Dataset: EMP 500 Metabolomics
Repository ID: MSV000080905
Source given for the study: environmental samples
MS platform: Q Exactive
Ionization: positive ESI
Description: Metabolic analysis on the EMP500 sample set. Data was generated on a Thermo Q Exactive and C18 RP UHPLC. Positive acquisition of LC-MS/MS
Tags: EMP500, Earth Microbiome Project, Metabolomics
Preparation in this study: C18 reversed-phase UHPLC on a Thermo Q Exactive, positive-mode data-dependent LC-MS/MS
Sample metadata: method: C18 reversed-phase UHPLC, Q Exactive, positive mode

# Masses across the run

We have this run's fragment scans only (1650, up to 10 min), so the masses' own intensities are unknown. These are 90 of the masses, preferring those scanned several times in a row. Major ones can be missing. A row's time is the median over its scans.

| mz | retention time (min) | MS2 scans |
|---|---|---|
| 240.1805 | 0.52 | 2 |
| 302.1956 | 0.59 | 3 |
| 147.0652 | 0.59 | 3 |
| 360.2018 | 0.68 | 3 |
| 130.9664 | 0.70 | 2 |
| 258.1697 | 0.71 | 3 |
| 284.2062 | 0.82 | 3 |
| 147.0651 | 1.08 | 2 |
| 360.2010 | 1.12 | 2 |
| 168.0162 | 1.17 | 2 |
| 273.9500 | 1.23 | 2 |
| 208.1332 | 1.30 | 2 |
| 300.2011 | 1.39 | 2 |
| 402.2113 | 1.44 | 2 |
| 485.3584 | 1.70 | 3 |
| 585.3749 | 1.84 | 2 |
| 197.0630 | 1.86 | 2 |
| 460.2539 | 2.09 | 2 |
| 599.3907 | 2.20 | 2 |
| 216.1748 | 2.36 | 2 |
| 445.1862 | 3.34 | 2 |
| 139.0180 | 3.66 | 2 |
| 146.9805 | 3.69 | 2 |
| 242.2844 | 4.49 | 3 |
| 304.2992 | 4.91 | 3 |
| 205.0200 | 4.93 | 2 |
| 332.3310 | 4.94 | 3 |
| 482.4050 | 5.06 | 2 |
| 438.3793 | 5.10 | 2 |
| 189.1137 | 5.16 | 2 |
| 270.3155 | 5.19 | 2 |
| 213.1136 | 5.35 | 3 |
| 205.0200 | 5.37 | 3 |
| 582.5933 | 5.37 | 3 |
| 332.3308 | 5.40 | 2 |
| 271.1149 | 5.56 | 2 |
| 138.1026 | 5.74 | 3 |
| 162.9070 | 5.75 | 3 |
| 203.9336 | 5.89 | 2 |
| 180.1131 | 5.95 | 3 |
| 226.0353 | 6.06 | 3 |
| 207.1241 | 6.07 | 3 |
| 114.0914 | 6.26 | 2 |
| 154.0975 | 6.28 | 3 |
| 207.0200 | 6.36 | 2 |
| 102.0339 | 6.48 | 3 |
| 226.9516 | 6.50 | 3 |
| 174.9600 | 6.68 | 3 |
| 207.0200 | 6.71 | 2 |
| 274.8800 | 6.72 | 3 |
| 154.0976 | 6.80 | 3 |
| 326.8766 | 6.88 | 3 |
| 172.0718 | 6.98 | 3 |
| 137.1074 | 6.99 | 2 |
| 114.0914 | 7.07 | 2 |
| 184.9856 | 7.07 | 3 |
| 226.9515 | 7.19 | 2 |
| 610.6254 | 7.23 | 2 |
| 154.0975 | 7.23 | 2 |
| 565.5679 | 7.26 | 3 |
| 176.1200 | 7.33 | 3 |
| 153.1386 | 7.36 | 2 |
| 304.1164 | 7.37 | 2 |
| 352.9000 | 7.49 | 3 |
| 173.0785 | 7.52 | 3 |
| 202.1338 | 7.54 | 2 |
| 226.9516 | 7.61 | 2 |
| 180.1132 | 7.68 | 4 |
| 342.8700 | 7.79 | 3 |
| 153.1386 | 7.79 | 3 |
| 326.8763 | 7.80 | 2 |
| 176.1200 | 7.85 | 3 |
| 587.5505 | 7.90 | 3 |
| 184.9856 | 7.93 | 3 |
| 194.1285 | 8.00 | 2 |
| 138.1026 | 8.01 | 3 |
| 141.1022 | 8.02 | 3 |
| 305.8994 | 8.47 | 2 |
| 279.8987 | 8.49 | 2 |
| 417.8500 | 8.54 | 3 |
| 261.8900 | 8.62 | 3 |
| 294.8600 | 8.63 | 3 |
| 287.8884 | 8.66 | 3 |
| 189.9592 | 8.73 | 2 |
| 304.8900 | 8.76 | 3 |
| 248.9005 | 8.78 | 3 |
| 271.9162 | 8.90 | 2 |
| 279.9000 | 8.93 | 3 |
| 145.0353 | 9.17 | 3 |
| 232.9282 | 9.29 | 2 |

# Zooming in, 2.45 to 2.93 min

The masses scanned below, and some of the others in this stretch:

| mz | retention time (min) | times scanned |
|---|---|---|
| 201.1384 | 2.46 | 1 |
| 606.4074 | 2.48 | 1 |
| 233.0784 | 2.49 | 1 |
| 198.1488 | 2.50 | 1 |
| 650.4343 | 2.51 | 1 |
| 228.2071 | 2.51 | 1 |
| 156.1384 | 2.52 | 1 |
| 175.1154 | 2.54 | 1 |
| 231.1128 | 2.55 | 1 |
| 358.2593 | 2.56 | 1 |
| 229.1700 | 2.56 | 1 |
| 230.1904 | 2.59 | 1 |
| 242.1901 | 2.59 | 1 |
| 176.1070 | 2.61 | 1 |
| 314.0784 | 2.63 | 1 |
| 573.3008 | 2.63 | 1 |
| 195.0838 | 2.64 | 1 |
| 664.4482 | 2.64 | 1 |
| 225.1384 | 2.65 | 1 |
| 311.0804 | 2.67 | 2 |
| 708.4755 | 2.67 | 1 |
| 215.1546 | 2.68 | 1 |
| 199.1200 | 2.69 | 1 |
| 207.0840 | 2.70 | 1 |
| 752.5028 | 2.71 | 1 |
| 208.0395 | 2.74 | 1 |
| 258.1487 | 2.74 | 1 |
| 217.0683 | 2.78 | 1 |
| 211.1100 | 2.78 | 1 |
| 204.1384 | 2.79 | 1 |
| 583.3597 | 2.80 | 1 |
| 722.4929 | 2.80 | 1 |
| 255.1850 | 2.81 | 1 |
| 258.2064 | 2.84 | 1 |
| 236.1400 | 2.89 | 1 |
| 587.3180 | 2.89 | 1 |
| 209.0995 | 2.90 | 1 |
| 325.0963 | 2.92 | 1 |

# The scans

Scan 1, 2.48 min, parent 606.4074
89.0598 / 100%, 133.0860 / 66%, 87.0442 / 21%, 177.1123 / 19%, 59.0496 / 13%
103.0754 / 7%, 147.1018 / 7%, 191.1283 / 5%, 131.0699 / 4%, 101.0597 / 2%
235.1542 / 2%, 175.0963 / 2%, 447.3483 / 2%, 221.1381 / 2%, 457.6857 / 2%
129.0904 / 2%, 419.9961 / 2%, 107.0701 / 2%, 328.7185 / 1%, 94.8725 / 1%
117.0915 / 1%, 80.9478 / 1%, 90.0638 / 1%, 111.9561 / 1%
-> Ion C27H60NO13+, likely [M+NH4]+ of C27H56O13; structure open. (p = 0.99).
Annotated peaks: 59.0496 C3H7O+ | 87.0442 C4H7O2+ | 89.0598 C4H9O2+ | 103.0754 C5H11O2+ | 131.0699 C6H11O3+ | 133.0860 C6H13O3+ | 147.1018 C7H15O3+ | 177.1123 C8H17O4+ | 191.1283 C9H19O4+

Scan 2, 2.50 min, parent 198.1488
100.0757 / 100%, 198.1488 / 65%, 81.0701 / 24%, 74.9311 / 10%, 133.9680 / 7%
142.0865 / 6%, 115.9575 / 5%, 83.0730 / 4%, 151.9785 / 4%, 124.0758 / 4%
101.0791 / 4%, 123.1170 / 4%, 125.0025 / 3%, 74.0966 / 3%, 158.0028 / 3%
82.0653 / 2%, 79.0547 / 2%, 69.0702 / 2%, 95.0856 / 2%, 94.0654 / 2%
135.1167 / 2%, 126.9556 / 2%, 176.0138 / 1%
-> Composition C11H20NO2+; not identified further. (p = 0.95).
Annotated peaks: 81.0701 C6H9+ | 100.0757 C5H10NO+ loss of C6H10O | 142.0865 C7H12NO2+ loss of C4H8 | 198.1488 C11H20NO2+ precursor

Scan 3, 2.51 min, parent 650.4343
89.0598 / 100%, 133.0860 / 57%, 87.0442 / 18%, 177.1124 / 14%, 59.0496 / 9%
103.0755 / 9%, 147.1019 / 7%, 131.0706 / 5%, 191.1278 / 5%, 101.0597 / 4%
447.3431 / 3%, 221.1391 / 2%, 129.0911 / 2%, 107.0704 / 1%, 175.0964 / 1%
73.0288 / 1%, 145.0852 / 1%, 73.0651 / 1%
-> Ion C29H64NO14+, likely [M+NH4]+ of C29H60O14; structure open. (p = 0.92).
Annotated peaks: 59.0496 C3H7O+ | 87.0442 C4H7O2+ | 89.0598 C4H9O2+ | 101.0597 C5H9O2+ | 103.0755 C5H11O2+ | 131.0706 C6H11O3+ | 133.0860 C6H13O3+ | 147.1019 C7H15O3+ | 177.1124 C8H17O4+ | 191.1278 C9H19O4+

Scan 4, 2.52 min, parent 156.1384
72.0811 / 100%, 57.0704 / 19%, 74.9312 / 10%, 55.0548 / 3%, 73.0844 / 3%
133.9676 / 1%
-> Composition C9H18NO+; not identified further. (p = 0.99).
Candidates, with the chance of each: Imagabalin, CCCC(C)CC(N)CC(=O)O as [M+H-H2O]+ (0.25) | 3-methyl-N-(2-methylprop-2-enyl)butanamide, C=C(C)CNC(=O)CC(C)C as [M+H]+ (0.05) | something else (0.70)
Annotated peaks: 57.0704 C4H9+ loss of C5H9NO | 72.0811 C4H10N+ loss of C5H8O

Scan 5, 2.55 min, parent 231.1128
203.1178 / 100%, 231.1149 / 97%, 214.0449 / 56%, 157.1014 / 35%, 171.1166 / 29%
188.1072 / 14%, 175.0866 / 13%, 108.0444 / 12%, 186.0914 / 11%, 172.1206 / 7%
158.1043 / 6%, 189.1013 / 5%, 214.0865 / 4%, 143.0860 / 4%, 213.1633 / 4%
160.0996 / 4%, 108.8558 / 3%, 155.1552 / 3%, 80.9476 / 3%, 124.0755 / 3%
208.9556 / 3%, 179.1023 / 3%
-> Mass differences fit CO to 203.1178, HNCO to 188.1072, CH3NO to 186.0914. Fragments with one fitting formula: 157.1014 C12H13+. No confident formula. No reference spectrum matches.

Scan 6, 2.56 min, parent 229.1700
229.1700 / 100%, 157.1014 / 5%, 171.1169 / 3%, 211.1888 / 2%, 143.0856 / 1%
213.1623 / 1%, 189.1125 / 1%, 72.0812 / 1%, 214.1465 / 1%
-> Composition C15H21N2+; not identified further. (p = 0.99).
Annotated peaks: 72.0812 C4H10N+ | 143.0856 C11H11+ loss of C4H10N2 | 157.1014 C12H13+ loss of C3H8N2 | 171.1169 C13H15+ loss of C2H6N2 | 214.1465 C14H18N2+• | 229.1700 C15H21N2+ precursor

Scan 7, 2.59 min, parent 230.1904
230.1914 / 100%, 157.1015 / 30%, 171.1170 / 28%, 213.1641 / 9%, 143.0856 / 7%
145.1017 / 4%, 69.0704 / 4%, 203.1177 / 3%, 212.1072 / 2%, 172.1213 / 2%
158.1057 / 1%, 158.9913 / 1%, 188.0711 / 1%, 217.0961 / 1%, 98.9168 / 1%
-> Composition C16H24N+; not identified further. (p = 0.99).
Annotated peaks: 69.0704 C5H9+ | 143.0856 C11H11+ loss of C5H13N | 145.1017 C11H13+ loss of C5H11N | 157.1015 C12H13+ loss of C4H11N | 171.1170 C13H15+ loss of C3H9N | 213.1641 C16H21+ loss of NH3 | 230.1914 C16H24N+ precursor

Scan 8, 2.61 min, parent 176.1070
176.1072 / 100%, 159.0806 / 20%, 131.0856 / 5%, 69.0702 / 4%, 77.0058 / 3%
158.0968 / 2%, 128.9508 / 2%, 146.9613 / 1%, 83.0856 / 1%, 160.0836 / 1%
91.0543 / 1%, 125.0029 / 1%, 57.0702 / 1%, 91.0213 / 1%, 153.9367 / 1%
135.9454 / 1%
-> Ion C11H14NO+, likely [M+H]+ of C11H13NO; structure open. (p = 0.80).
Annotated peaks: 69.0702 C5H9+ | 83.0856 C6H11+ loss of C5H3NO | 91.0543 C7H7+ loss of C4H7NO | 131.0856 C10H11+ loss of CH3NO | 158.0968 C11H12N+ loss of H2O | 159.0806 C11H11O+ loss of NH3 | 176.1072 C11H14NO+ precursor

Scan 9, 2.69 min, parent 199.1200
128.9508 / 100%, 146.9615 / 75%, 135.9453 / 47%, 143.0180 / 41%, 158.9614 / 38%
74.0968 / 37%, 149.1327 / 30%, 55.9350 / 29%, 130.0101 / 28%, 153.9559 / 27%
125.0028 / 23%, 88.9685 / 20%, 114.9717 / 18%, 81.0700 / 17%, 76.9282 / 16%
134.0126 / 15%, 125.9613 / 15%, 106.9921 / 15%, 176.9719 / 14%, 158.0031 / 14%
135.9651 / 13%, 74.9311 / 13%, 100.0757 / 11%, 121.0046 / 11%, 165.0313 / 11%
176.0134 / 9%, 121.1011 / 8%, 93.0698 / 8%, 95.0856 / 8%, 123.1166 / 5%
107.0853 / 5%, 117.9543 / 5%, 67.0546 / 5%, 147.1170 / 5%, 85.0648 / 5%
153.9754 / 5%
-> Fragments with one fitting formula: 123.1166 C9H15+, 121.1011 C9H13+, 107.0853 C8H11+, 95.0856 C7H11+, 93.0698 C7H9+, 81.0700 C6H9+, 74.0968 C4H12N+. No confident formula. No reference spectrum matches.

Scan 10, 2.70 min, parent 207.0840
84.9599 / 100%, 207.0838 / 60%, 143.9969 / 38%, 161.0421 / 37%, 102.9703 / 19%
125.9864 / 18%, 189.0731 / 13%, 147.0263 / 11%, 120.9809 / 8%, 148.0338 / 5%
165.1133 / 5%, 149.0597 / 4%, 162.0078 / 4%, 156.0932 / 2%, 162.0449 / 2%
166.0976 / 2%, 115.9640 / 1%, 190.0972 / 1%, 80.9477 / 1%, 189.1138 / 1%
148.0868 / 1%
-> Composition C12H15OS+; not identified further. A better scan would help confirm this. Much of the strong signal is not assigned to this ion.

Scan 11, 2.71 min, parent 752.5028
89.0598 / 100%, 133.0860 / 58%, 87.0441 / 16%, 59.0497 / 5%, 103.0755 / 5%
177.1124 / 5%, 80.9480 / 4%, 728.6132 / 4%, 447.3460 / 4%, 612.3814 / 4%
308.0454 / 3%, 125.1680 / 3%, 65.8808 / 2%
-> Ion C34H74NO16+, likely [M+NH4]+ of C34H70O16; structure open. (p = 0.81).
Annotated peaks: 59.0497 C3H7O+ | 87.0441 C4H7O2+ | 89.0598 C4H9O2+ | 103.0755 C5H11O2+ | 133.0860 C6H13O3+ | 177.1124 C8H17O4+

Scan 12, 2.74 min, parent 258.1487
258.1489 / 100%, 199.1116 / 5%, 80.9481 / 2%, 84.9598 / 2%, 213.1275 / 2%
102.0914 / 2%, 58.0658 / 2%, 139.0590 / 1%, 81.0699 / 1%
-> Tentative composition C16H20NO2+. (p = 0.81).
Annotated peaks: 58.0658 C3H8N+ | 81.0699 C6H9+ | 102.0914 C5H12NO+ | 199.1116 C14H15O+ loss of C2H5NO | 213.1275 C15H17O+ loss of CH3NO | 258.1489 C16H20NO2+ precursor

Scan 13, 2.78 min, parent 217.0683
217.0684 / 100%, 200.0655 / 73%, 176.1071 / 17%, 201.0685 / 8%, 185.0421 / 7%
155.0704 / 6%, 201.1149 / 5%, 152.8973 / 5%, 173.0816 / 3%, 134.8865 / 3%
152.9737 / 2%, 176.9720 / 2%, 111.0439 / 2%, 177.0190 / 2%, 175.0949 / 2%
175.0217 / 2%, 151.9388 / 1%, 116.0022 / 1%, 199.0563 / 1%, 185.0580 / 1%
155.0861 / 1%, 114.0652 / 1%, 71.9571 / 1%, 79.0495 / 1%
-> Ion C13H13OS+, likely [M+H]+ of C13H12OS; structure open. A better scan would help confirm this. (p = 0.72).
Candidates for C13H12OS [M+H]+, with the chance of each: 1-methylsulfinyl-4-phenylbenzene, CS(=O)c1ccc(-c2ccccc2)cc1 (0.06) | 1-methylsulfinyl-2-phenylbenzene, CS(=O)c1ccccc1-c1ccccc1 (0.05) | something else (0.89)
Annotated peaks: 185.0421 C12H9S+ loss of CH4O | 200.0655 C13H12S+• | 217.0684 C13H13OS+ precursor

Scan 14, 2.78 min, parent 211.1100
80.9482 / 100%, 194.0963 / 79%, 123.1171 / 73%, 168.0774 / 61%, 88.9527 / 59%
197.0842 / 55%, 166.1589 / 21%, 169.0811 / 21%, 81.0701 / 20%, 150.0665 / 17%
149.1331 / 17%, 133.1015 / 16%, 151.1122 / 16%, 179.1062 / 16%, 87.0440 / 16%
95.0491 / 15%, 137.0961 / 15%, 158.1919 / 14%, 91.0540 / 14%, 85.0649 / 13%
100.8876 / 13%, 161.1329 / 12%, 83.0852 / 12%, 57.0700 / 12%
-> Fragments with one fitting formula: 133.1015 C10H13+, 123.1171 C9H15+, 91.0540 C7H7+, 83.0852 C6H11+, 81.0701 C6H9+, 57.0700 C4H9+. No confident formula. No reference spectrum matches.

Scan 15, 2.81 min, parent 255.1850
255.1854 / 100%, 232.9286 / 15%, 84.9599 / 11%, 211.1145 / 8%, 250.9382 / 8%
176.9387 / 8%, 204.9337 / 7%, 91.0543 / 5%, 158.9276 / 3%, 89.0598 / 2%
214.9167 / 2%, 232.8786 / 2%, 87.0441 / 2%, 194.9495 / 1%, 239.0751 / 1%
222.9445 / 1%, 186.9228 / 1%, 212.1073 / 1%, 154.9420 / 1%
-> Fragments with one fitting formula: 91.0543 C7H7+. Often a marker: 91.0543 (benzyl or tropylium); isomers are possible. No confident formula. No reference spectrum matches.

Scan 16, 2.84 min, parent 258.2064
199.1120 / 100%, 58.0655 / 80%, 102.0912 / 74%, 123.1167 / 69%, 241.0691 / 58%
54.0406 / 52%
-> Tentative composition C14H28NO3+. A better scan would help confirm this. (p = 0.81).
Annotated peaks: 58.0655 C3H8N+ | 102.0912 C5H12NO+ | 123.1167 C9H15+

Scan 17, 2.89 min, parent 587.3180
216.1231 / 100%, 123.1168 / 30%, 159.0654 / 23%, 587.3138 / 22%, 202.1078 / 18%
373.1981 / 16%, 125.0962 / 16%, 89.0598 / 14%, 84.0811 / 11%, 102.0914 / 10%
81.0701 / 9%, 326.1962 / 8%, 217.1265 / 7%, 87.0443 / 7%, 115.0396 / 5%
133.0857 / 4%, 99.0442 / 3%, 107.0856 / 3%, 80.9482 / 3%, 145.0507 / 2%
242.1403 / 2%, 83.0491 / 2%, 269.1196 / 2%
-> Fragments with one fitting formula: 123.1168 C9H15+, 115.0396 C5H7O3+, 89.0598 C4H9O2+, 87.0443 C4H7O2+, 84.0811 C5H10N+, 81.0701 C6H9+. No confident formula. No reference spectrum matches.

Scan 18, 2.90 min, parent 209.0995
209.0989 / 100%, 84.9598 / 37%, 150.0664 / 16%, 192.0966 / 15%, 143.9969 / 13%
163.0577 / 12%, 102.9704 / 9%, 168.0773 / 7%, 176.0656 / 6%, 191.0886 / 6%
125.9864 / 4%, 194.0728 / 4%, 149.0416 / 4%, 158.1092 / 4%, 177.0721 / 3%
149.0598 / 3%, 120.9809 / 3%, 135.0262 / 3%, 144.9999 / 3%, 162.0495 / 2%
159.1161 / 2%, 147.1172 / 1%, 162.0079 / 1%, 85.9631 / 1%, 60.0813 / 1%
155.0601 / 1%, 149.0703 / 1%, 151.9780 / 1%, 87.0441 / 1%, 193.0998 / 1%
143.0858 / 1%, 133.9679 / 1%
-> Composition C12H17OS+; not identified further. A better scan would help confirm this.

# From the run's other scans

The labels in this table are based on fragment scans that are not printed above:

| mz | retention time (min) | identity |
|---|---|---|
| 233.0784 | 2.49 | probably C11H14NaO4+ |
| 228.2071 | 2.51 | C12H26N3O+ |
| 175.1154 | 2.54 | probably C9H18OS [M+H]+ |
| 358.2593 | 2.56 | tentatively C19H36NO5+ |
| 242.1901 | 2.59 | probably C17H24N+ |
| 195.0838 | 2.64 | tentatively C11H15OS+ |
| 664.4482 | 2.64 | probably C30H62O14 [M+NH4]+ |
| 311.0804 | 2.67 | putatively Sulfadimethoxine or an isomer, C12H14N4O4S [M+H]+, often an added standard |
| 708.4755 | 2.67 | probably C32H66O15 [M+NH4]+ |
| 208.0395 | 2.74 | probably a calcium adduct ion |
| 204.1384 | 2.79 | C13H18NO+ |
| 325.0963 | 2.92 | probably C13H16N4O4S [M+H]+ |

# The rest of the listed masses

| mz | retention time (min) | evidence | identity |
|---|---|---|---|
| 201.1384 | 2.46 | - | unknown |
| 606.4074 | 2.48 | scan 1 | probably C27H56O13 [M+NH4]+ |
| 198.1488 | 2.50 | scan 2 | C11H20NO2+ |
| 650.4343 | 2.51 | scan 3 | probably C29H60O14 [M+NH4]+ |
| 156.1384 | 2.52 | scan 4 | C9H18NO+ |
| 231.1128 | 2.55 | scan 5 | unknown |
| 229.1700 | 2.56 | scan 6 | C15H21N2+ |
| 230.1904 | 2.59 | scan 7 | C16H24N+ |
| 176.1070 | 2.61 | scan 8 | probably C11H13NO [M+H]+ |
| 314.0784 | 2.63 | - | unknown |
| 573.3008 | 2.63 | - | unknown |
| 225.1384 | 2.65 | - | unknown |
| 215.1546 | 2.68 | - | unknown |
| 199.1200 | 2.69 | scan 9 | unknown |
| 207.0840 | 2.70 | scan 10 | probably C12H15OS+ (the spectrum may be mixed) |
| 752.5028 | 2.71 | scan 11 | probably C34H70O16 [M+NH4]+ |
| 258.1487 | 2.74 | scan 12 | tentatively C16H20NO2+ |
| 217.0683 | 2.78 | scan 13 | probably C13H12OS [M+H]+ |
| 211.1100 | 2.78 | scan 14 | unknown |
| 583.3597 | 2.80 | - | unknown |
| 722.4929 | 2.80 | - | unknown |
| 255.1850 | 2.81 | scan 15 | unknown |
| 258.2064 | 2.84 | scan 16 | tentatively C14H28NO3+ |
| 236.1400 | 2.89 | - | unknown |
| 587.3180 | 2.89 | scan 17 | unknown |
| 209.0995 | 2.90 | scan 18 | probably C12H17OS+ |